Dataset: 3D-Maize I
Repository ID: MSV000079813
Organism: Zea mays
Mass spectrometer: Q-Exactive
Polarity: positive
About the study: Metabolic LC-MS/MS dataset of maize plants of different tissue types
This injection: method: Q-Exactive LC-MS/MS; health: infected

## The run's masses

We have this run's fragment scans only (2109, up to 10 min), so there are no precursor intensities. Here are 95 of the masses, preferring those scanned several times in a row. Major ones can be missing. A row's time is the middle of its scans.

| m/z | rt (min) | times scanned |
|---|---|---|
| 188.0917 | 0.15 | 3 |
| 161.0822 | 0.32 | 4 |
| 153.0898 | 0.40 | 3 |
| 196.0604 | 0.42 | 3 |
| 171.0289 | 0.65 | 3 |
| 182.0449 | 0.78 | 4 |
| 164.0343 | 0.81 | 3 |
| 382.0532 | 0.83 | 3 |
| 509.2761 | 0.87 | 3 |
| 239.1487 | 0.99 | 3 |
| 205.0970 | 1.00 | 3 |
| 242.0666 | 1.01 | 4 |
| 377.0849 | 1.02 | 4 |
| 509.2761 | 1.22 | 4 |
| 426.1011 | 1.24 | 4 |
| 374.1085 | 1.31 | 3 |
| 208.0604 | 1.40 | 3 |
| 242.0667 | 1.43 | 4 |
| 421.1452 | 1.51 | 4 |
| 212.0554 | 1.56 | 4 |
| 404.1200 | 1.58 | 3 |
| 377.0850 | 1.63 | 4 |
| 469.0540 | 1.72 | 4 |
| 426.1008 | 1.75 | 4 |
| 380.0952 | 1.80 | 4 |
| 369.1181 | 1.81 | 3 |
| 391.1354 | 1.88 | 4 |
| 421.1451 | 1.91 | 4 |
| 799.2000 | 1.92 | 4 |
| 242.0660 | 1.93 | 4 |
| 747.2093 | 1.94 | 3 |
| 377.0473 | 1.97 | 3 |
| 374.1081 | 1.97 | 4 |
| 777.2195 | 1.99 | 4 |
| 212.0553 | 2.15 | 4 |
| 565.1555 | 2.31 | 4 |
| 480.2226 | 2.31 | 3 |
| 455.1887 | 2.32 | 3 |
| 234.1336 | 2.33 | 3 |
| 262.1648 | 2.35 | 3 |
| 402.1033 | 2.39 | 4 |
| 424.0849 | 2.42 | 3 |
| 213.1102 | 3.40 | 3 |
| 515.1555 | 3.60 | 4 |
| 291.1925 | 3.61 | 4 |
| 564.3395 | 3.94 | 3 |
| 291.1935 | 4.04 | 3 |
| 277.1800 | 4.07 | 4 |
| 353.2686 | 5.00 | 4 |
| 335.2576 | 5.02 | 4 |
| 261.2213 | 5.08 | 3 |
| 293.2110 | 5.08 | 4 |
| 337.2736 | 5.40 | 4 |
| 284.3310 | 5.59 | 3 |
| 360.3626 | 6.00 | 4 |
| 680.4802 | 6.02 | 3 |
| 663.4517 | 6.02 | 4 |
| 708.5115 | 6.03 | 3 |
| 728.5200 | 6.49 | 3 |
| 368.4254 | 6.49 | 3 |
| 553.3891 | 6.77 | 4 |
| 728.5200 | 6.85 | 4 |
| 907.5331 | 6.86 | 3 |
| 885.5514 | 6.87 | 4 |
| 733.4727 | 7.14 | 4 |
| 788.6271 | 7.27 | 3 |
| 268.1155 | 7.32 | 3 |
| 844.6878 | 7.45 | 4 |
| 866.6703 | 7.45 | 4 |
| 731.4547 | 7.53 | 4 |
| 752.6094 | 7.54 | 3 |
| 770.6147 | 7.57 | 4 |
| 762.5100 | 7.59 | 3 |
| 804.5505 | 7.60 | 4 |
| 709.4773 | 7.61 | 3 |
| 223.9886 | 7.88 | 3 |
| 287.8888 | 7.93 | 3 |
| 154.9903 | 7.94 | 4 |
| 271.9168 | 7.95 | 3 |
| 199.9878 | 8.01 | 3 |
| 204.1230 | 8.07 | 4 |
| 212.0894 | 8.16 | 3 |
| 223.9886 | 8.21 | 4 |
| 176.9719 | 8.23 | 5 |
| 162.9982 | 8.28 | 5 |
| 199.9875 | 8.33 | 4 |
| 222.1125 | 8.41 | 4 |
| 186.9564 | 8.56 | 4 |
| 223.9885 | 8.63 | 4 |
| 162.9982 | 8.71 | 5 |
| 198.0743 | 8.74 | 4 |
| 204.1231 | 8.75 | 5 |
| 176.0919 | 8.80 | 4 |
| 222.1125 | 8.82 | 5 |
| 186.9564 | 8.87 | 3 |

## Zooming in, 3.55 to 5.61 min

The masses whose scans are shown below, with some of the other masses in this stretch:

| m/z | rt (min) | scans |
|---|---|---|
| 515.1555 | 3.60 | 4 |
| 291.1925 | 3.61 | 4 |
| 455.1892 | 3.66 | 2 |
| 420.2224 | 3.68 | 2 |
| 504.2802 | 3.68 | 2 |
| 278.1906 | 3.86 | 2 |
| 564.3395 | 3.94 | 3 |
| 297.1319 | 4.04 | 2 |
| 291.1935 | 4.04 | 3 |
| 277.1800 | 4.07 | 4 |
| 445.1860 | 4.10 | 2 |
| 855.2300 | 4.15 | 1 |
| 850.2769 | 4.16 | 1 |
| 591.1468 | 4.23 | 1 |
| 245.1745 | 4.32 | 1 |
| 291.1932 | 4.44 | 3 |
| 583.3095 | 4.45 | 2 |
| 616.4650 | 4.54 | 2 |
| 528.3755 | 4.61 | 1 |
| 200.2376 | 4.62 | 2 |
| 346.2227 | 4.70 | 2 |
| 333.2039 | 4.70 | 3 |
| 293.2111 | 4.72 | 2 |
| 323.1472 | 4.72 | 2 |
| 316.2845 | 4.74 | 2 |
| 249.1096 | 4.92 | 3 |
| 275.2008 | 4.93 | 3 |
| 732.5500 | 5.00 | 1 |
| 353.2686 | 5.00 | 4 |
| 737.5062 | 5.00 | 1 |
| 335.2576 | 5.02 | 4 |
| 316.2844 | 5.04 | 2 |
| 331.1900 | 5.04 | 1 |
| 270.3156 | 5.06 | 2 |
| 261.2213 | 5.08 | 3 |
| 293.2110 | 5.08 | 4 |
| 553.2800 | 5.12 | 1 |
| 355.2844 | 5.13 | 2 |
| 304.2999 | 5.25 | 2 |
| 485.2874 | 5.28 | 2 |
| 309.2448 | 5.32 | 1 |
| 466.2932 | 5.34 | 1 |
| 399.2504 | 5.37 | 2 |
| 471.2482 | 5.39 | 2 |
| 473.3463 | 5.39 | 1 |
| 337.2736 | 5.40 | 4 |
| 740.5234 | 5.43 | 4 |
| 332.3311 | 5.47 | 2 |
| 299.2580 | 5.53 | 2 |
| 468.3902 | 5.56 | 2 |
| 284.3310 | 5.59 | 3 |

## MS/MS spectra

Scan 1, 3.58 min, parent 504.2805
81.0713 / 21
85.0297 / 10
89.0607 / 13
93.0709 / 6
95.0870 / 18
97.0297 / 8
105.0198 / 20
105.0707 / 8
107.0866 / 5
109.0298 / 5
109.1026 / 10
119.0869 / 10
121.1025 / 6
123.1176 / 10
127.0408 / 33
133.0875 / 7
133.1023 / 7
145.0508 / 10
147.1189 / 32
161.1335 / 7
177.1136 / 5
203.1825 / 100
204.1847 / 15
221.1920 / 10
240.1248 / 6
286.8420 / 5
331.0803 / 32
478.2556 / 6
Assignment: The ion is C24H42NO10+. A better scan would help confirm this. Some main peaks are unassigned, so the spectrum may be mixed.

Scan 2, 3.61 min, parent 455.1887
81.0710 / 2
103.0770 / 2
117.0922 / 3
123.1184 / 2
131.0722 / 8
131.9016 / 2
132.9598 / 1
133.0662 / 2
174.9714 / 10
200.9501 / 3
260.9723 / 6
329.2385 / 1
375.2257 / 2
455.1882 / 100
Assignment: Best ion formula, uncertain: C20H32NaO10+. This ion alone may not settle the call.

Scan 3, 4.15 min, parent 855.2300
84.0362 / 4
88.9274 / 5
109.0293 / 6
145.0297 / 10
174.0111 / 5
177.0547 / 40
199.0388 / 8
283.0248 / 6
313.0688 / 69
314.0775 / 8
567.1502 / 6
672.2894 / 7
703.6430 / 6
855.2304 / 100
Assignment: Best ion formula, uncertain: C39H44NaO20+. This ion alone may not settle the call. Estimated probability 0.73.
Annotated peaks: 109.0293 C6H5O2+; 145.0297 C9H5O2+; 177.0547 C10H9O3+; 199.0388 C12H7O3+; 313.0688 C15H14NaO6+; 314.0775 C15H15NaO6+•; 855.2304 C39H44NaO20+ (precursor)

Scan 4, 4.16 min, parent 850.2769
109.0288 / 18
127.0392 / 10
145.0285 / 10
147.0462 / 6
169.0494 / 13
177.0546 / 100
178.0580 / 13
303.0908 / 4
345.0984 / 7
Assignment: Likely formula C39H44O20 ([M+NH4]+, ion C39H48NO20+). Estimated probability 0.74.
Annotated peaks: 109.0288 C6H5O2+; 127.0392 C6H7O3+; 145.0285 C9H5O2+; 169.0494 C8H9O4+; 177.0546 C10H9O3+; 345.0984 C18H17O7+

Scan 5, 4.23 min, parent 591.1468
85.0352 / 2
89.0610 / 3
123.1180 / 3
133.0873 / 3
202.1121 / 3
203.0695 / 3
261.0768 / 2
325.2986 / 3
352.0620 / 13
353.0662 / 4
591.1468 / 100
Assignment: Best ion formula, uncertain: C29H28NaO12+. A better scan would help confirm this. Estimated probability 0.78.
Annotated peaks: 123.1180 C9H15+; 261.0768 C14H13O5+; 591.1468 C29H28NaO12+ (precursor)
Candidates for C29H28O12 [M+Na]+, with the chance of each: 0.20 CCOC(=O)C(Oc1cc(-c2oc3cc(OC)cc(O)c3c(=O)c2OC)ccc1O)C(O)c1ccc(O)c(OC)c1; 0.80 none of these

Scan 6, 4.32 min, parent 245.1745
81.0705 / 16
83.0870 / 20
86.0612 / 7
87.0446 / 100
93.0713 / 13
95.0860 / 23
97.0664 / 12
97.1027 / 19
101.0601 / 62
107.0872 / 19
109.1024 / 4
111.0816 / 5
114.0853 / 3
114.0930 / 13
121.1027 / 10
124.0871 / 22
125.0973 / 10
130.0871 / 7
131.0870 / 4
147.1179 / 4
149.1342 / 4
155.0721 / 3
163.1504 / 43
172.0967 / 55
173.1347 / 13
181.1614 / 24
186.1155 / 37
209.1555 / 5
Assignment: The ion is C13H25O4+. This ion alone may not settle the call.

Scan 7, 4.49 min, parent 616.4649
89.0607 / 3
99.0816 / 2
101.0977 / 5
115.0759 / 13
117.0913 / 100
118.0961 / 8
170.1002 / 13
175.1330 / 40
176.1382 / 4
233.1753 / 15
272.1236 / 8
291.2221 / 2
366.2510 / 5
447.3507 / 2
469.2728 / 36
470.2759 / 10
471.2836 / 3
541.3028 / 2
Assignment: Likely PPG (10), CC(O)COC(C)COC(C)COC(C)COC(C)COC(C)COC(C)COC(C)COC(C)COC(C)CO (C30H62O11, [M+NH4]+). Estimated probability 0.76. Likely class: Organooxygen compounds.
Annotated peaks: 115.0759 C6H11O2+; 117.0913 C6H13O2+; 175.1330 C9H19O3+; 233.1753 C12H25O4+
Candidates for C30H62O11 [M+NH4]+, with the chance of each: 0.76 PPG (10), CC(O)COC(C)COC(C)COC(C)COC(C)COC(C)COC(C)COC(C)COC(C)COC(C)CO; 0.24 none of these

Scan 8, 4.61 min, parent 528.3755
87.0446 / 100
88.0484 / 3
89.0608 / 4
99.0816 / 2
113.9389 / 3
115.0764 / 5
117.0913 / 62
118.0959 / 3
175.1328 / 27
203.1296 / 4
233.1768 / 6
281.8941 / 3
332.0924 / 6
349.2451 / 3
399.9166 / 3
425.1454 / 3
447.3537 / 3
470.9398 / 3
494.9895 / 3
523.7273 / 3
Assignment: Low-mass fragments fit 117.0913 C6H13O2+, 87.0446 C4H7O2+. Formula: undetermined. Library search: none.

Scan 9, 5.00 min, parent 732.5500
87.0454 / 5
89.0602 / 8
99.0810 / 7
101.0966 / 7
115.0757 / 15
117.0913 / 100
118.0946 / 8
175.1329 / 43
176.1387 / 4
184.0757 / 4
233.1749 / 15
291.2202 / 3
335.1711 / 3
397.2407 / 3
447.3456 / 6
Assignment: Tentatively PPG (12), CC(O)COC(C)COC(C)COC(C)COC(C)COC(C)COC(C)COC(C)COC(C)COC(C)COC(C)COC(C)CO (C36H74O13, [M+NH4]+). Estimated probability 0.69. Likely class: Organooxygen compounds.
Annotated peaks: 89.0602 C4H9O2+; 99.0810 C6H11O+; 101.0966 C6H13O+; 115.0757 C6H11O2+; 117.0913 C6H13O2+; 175.1329 C9H19O3+; 233.1749 C12H25O4+
Candidates for C36H74O13 [M+NH4]+, with the chance of each: 0.69 PPG (12), CC(O)COC(C)COC(C)COC(C)COC(C)COC(C)COC(C)COC(C)COC(C)COC(C)COC(C)COC(C)CO; 0.05 OCCCOCCCOCCCOCCCOCCCOCCCOCCCOCCCOCCCOCCCOCCCOCCCO; 0.26 none of these

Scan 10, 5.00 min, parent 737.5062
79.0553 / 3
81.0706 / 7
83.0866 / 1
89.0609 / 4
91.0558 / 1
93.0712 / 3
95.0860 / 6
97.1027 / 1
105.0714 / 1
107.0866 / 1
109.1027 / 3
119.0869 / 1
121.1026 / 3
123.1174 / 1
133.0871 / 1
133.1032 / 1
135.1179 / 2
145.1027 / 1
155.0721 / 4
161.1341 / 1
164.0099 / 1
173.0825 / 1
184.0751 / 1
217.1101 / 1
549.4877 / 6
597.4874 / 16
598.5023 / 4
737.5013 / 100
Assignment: Comes out with scan 9, and together they fit one molecule, C36H74O13, as [M+NH4]+ there and [M+Na]+ here. The ion is then C36H74NaO13+.

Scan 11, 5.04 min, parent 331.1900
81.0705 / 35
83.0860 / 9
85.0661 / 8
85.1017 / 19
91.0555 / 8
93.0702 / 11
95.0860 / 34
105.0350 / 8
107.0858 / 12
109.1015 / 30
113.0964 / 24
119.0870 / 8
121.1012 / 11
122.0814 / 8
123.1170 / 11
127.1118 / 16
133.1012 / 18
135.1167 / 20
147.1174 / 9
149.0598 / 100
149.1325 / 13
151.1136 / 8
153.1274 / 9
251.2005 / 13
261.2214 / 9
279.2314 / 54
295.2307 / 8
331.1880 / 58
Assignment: Best ion formula, uncertain: C18H28NaO4+. Estimated probability 0.56.
Annotated peaks: 81.0705 C6H9+; 83.0860 C6H11+; 85.1017 C6H13+; 93.0702 C7H9+; 95.0860 C7H11+; 107.0858 C8H11+; 109.1015 C8H13+; 113.0964 C7H13O+; 121.1012 C9H13+; 123.1170 C9H15+; 127.1118 C8H15O+; 133.1012 C10H13+; 135.1167 C10H15+; 147.1174 C11H15+; 149.0598 C9H9O2+; 149.1325 C11H17+; 153.1274 C10H17O+; 251.2005 C16H27O2+ (loss of C2HNaO2); 331.1880 C18H28NaO4+ (precursor)

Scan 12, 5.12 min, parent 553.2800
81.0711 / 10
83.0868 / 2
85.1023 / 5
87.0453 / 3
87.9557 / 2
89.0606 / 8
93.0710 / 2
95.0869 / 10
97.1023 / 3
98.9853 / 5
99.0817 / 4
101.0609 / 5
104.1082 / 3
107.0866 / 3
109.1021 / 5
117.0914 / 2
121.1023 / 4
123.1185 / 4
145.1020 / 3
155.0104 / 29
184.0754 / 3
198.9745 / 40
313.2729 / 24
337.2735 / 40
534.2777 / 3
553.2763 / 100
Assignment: Low-mass fragments fit 145.1020 C11H13+, 117.0914 C6H13O2+, 89.0606 C4H9O2+. Formula: undetermined. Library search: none.

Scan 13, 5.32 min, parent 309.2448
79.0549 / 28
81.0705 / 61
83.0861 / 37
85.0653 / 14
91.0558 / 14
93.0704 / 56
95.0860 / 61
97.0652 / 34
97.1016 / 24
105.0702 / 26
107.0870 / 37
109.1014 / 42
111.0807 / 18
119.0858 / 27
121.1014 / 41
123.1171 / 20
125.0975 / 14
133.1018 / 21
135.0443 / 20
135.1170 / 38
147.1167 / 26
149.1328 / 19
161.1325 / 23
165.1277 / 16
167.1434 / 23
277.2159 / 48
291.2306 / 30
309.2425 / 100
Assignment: Low-mass fragments fit 133.1018 C10H13+, 109.1014 C8H13+, 105.0702 C8H9+, 97.1016 C7H13+, 97.0652 C6H9O+, 95.0860 C7H11+, 93.0704 C7H9+, 85.0653 C5H9O+, 83.0861 C6H11+, 81.0705 C6H9+, 79.0549 C6H7+. Formula: undetermined. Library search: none.

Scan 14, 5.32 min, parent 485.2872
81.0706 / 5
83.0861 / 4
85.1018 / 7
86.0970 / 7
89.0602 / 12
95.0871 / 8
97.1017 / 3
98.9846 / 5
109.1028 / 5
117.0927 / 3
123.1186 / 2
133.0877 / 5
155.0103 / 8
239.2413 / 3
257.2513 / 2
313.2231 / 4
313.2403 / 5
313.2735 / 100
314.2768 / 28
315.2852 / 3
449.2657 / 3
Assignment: Tentatively the lipid LPG 16:0 (C22H45O9P, [M+H]+). Estimated probability 0.68.
Annotated peaks: 81.0706 C6H9+; 85.1018 C6H13+; 89.0602 C4H9O2+; 98.9846 H4O4P+; 155.0103 C3H8O5P+; 313.2735 C19H37O3+

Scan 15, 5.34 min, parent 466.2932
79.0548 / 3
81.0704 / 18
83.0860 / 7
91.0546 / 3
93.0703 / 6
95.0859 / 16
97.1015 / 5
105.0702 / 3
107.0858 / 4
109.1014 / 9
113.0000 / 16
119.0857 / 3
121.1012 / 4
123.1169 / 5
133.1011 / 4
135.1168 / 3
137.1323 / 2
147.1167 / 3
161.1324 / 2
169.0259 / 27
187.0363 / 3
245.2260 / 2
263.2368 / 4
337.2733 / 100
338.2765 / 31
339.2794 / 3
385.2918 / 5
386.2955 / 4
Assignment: Tentatively CCCCCC=CCC=CCCCCCCCC(=O)OCC(O)COP(=O)(O)OC or a related isomer (C22H41O7P, [M+NH4]+). Estimated probability 0.51. Likely class: Glycerophospholipids.
Annotated peaks: 81.0704 C6H9+; 83.0860 C6H11+; 93.0703 C7H9+; 95.0859 C7H11+; 97.1015 C7H13+; 107.0858 C8H11+; 109.1014 C8H13+; 113.0000 CH6O4P+; 121.1012 C9H13+; 123.1169 C9H15+; 169.0259 C4H10O5P+; 263.2368 C18H31O+; 337.2733 C21H37O3+

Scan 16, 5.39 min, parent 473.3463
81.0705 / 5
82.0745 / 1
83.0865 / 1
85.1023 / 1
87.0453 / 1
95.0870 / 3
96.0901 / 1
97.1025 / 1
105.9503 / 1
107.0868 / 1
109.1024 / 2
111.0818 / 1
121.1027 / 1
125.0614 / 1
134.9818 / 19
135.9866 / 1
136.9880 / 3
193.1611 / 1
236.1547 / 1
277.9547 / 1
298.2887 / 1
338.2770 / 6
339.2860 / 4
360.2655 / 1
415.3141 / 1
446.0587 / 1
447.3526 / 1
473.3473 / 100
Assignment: Best ion formula, uncertain: C24H50NaO7+. This ion alone may not settle the call.

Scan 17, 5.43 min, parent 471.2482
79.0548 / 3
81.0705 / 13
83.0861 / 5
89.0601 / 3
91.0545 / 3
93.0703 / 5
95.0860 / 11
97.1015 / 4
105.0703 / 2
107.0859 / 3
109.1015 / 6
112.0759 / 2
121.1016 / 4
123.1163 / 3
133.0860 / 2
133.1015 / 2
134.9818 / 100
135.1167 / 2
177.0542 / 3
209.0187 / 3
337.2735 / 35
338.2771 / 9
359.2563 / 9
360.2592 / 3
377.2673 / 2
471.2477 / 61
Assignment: Elutes with scan 15, and the two masses fit one molecule, C22H41O7P, as [M+NH4]+ there and [M+Na]+ here. That would make the ion C22H41NaO7P+.
Annotated peaks: 81.0705 C6H9+; 83.0861 C6H11+; 93.0703 C7H9+; 95.0860 C7H11+; 109.1015 C8H13+; 134.9818 CH5NaO4P+; 359.2563 C21H36NaO3+; 471.2477 C22H41NaO7P+ (precursor)
Candidates for C22H41O7P [M+Na]+, with the chance of each: 0.43 CCCCCC=CCC=CCCCCCCCC(=O)OCC(O)COP(=O)(O)OC; 0.06 CCCCCC=CCC=CCCCCCCCC(=O)OC(CO)COP(=O)(O)OC (in silico); 0.51 none of these

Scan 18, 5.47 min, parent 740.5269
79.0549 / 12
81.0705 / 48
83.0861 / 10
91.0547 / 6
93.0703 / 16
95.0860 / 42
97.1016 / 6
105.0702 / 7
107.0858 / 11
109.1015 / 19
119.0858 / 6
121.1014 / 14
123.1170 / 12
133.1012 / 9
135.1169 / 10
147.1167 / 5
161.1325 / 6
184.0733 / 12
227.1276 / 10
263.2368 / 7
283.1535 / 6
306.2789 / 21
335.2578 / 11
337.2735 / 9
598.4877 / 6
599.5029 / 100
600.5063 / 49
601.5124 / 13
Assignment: The ion is C41H75NO8P+. Estimated probability 1.00.
Annotated peaks: 79.0549 C6H7+; 81.0705 C6H9+; 83.0861 C6H11+; 91.0547 C7H7+; 93.0703 C7H9+; 95.0860 C7H11+; 97.1016 C7H13+; 105.0702 C8H9+; 107.0858 C8H11+; 109.1015 C8H13+; 119.0858 C9H11+; 121.1014 C9H13+; 123.1170 C9H15+; 133.1012 C10H13+; 135.1169 C10H15+; 147.1167 C11H15+; 161.1325 C12H17+; 184.0733 C5H15NO4P+; 227.1276 C12H19O4+; 263.2368 C18H31O+; 283.1535 C15H23O5+; 306.2789 C20H36NO+; 335.2578 C21H35O3+; 337.2735 C21H37O3+; 599.5029 C39H67O4+

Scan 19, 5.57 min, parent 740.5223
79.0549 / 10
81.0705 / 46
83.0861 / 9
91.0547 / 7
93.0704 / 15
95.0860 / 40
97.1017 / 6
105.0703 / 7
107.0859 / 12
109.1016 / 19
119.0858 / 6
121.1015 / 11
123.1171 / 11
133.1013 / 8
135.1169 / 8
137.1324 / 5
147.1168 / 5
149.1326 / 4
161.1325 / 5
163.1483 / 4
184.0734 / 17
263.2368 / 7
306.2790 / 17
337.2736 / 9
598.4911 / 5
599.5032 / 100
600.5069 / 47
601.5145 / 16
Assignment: The ion is C41H75NO8P+. Estimated probability 1.00. Likely class: Glycerophospholipids.
Annotated peaks: 79.0549 C6H7+; 81.0705 C6H9+; 83.0861 C6H11+; 91.0547 C7H7+; 93.0704 C7H9+; 95.0860 C7H11+; 97.1017 C7H13+; 105.0703 C8H9+; 107.0859 C8H11+; 109.1016 C8H13+; 119.0858 C9H11+; 121.1015 C9H13+; 123.1171 C9H15+; 133.1013 C10H13+; 135.1169 C10H15+; 137.1324 C10H17+; 147.1168 C11H15+; 149.1326 C11H17+; 161.1325 C12H17+; 163.1483 C12H19+; 184.0734 C5H15NO4P+; 263.2368 C18H31O+; 306.2790 C20H36NO+; 337.2736 C21H37O3+; 599.5032 C39H67O4+

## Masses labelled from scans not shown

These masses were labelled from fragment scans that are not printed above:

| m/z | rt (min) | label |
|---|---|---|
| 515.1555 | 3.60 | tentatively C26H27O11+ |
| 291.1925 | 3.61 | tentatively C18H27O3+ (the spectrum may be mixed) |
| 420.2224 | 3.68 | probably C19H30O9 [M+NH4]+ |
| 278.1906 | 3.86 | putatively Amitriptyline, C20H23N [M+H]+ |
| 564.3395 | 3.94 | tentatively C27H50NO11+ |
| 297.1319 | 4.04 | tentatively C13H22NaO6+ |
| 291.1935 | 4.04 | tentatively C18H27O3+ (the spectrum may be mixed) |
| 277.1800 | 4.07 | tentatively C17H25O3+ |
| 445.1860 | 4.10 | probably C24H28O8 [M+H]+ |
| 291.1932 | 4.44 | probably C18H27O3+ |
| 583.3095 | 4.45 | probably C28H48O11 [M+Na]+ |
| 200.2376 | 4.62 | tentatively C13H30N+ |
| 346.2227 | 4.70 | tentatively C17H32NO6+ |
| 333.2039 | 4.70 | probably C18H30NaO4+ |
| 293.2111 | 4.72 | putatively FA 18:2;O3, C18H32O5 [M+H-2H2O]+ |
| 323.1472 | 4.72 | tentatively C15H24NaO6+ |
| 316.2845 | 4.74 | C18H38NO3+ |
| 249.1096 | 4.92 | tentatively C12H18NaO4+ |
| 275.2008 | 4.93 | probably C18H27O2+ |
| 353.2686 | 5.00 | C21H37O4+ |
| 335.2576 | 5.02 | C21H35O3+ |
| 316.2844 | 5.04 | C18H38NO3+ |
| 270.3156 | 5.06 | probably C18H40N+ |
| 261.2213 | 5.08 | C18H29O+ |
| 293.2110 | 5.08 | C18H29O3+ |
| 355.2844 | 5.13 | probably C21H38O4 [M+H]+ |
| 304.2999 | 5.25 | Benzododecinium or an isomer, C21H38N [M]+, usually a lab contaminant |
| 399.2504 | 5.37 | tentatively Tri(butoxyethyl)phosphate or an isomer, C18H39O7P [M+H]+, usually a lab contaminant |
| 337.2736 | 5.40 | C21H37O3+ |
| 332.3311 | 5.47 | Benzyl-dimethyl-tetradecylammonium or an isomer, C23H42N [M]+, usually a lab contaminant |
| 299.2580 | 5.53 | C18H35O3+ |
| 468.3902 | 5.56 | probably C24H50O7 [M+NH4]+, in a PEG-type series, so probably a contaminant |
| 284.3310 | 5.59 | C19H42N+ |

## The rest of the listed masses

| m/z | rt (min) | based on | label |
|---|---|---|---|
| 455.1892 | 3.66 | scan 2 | tentatively C20H32NaO10+ |
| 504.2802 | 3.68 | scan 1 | probably C24H42NO10+ (the spectrum may be mixed) |
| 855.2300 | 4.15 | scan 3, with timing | probably [M+Na]+ of the molecule that gives 850.2769 (C39H44O20) |
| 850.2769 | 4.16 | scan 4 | probably C39H44O20 [M+NH4]+ |
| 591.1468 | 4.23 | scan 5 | tentatively C29H28NaO12+ |
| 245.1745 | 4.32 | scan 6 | probably C13H25O4+ |
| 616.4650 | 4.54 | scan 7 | likely PPG (10), C30H62O11 [M+NH4]+, usually a lab contaminant |
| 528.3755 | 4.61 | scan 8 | not assigned |
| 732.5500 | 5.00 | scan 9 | tentatively PPG (12), C36H74O13 [M+NH4]+, usually a lab contaminant |
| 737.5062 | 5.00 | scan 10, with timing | probably [M+Na]+ of the molecule that gives 732.5500 (tentatively PPG (12)), usually a lab contaminant |
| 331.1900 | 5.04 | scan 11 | tentatively C18H28NaO4+ |
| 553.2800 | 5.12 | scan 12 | not assigned |
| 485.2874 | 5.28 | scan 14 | tentatively LPG 16:0, C22H45O9P [M+H]+ |
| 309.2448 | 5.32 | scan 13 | not assigned |
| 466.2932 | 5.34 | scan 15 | tentatively CCCCCC=CCC=CCCCCCCCC(=O)OCC(O)COP(=O)(O)OC or an isomer, C22H41O7P [M+NH4]+ |
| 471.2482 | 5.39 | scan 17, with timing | probably [M+Na]+ of the molecule that gives 466.2932 (tentatively CCCCCC=CCC=CCCCCCCCC(=O)OCC(O)COP(=O)(O)OC or an isomer) |
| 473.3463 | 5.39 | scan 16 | tentatively C24H50NaO7+ |
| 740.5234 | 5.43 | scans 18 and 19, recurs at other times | C41H75NO8P+ (perhaps background, or a peak's tail) |

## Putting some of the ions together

- At 4.16 min, 2 masses probably come from one molecule, C39H44O20: 850.2769 [M+NH4]+ and 855.2300 [M+Na]+.
- At 5.00 min, 2 masses probably come from one molecule, tentatively PPG (12) (C36H74O13), usually a lab contaminant: 732.5500 [M+NH4]+ and 737.5062 [M+Na]+.
- At 5.34 min, 2 masses probably come from one molecule, tentatively CCCCCC=CCC=CCCCCCCCC(=O)OCC(O)COP(=O)(O)OC or an isomer (C22H41O7P): 466.2932 [M+NH4]+ and 471.2482 [M+Na]+.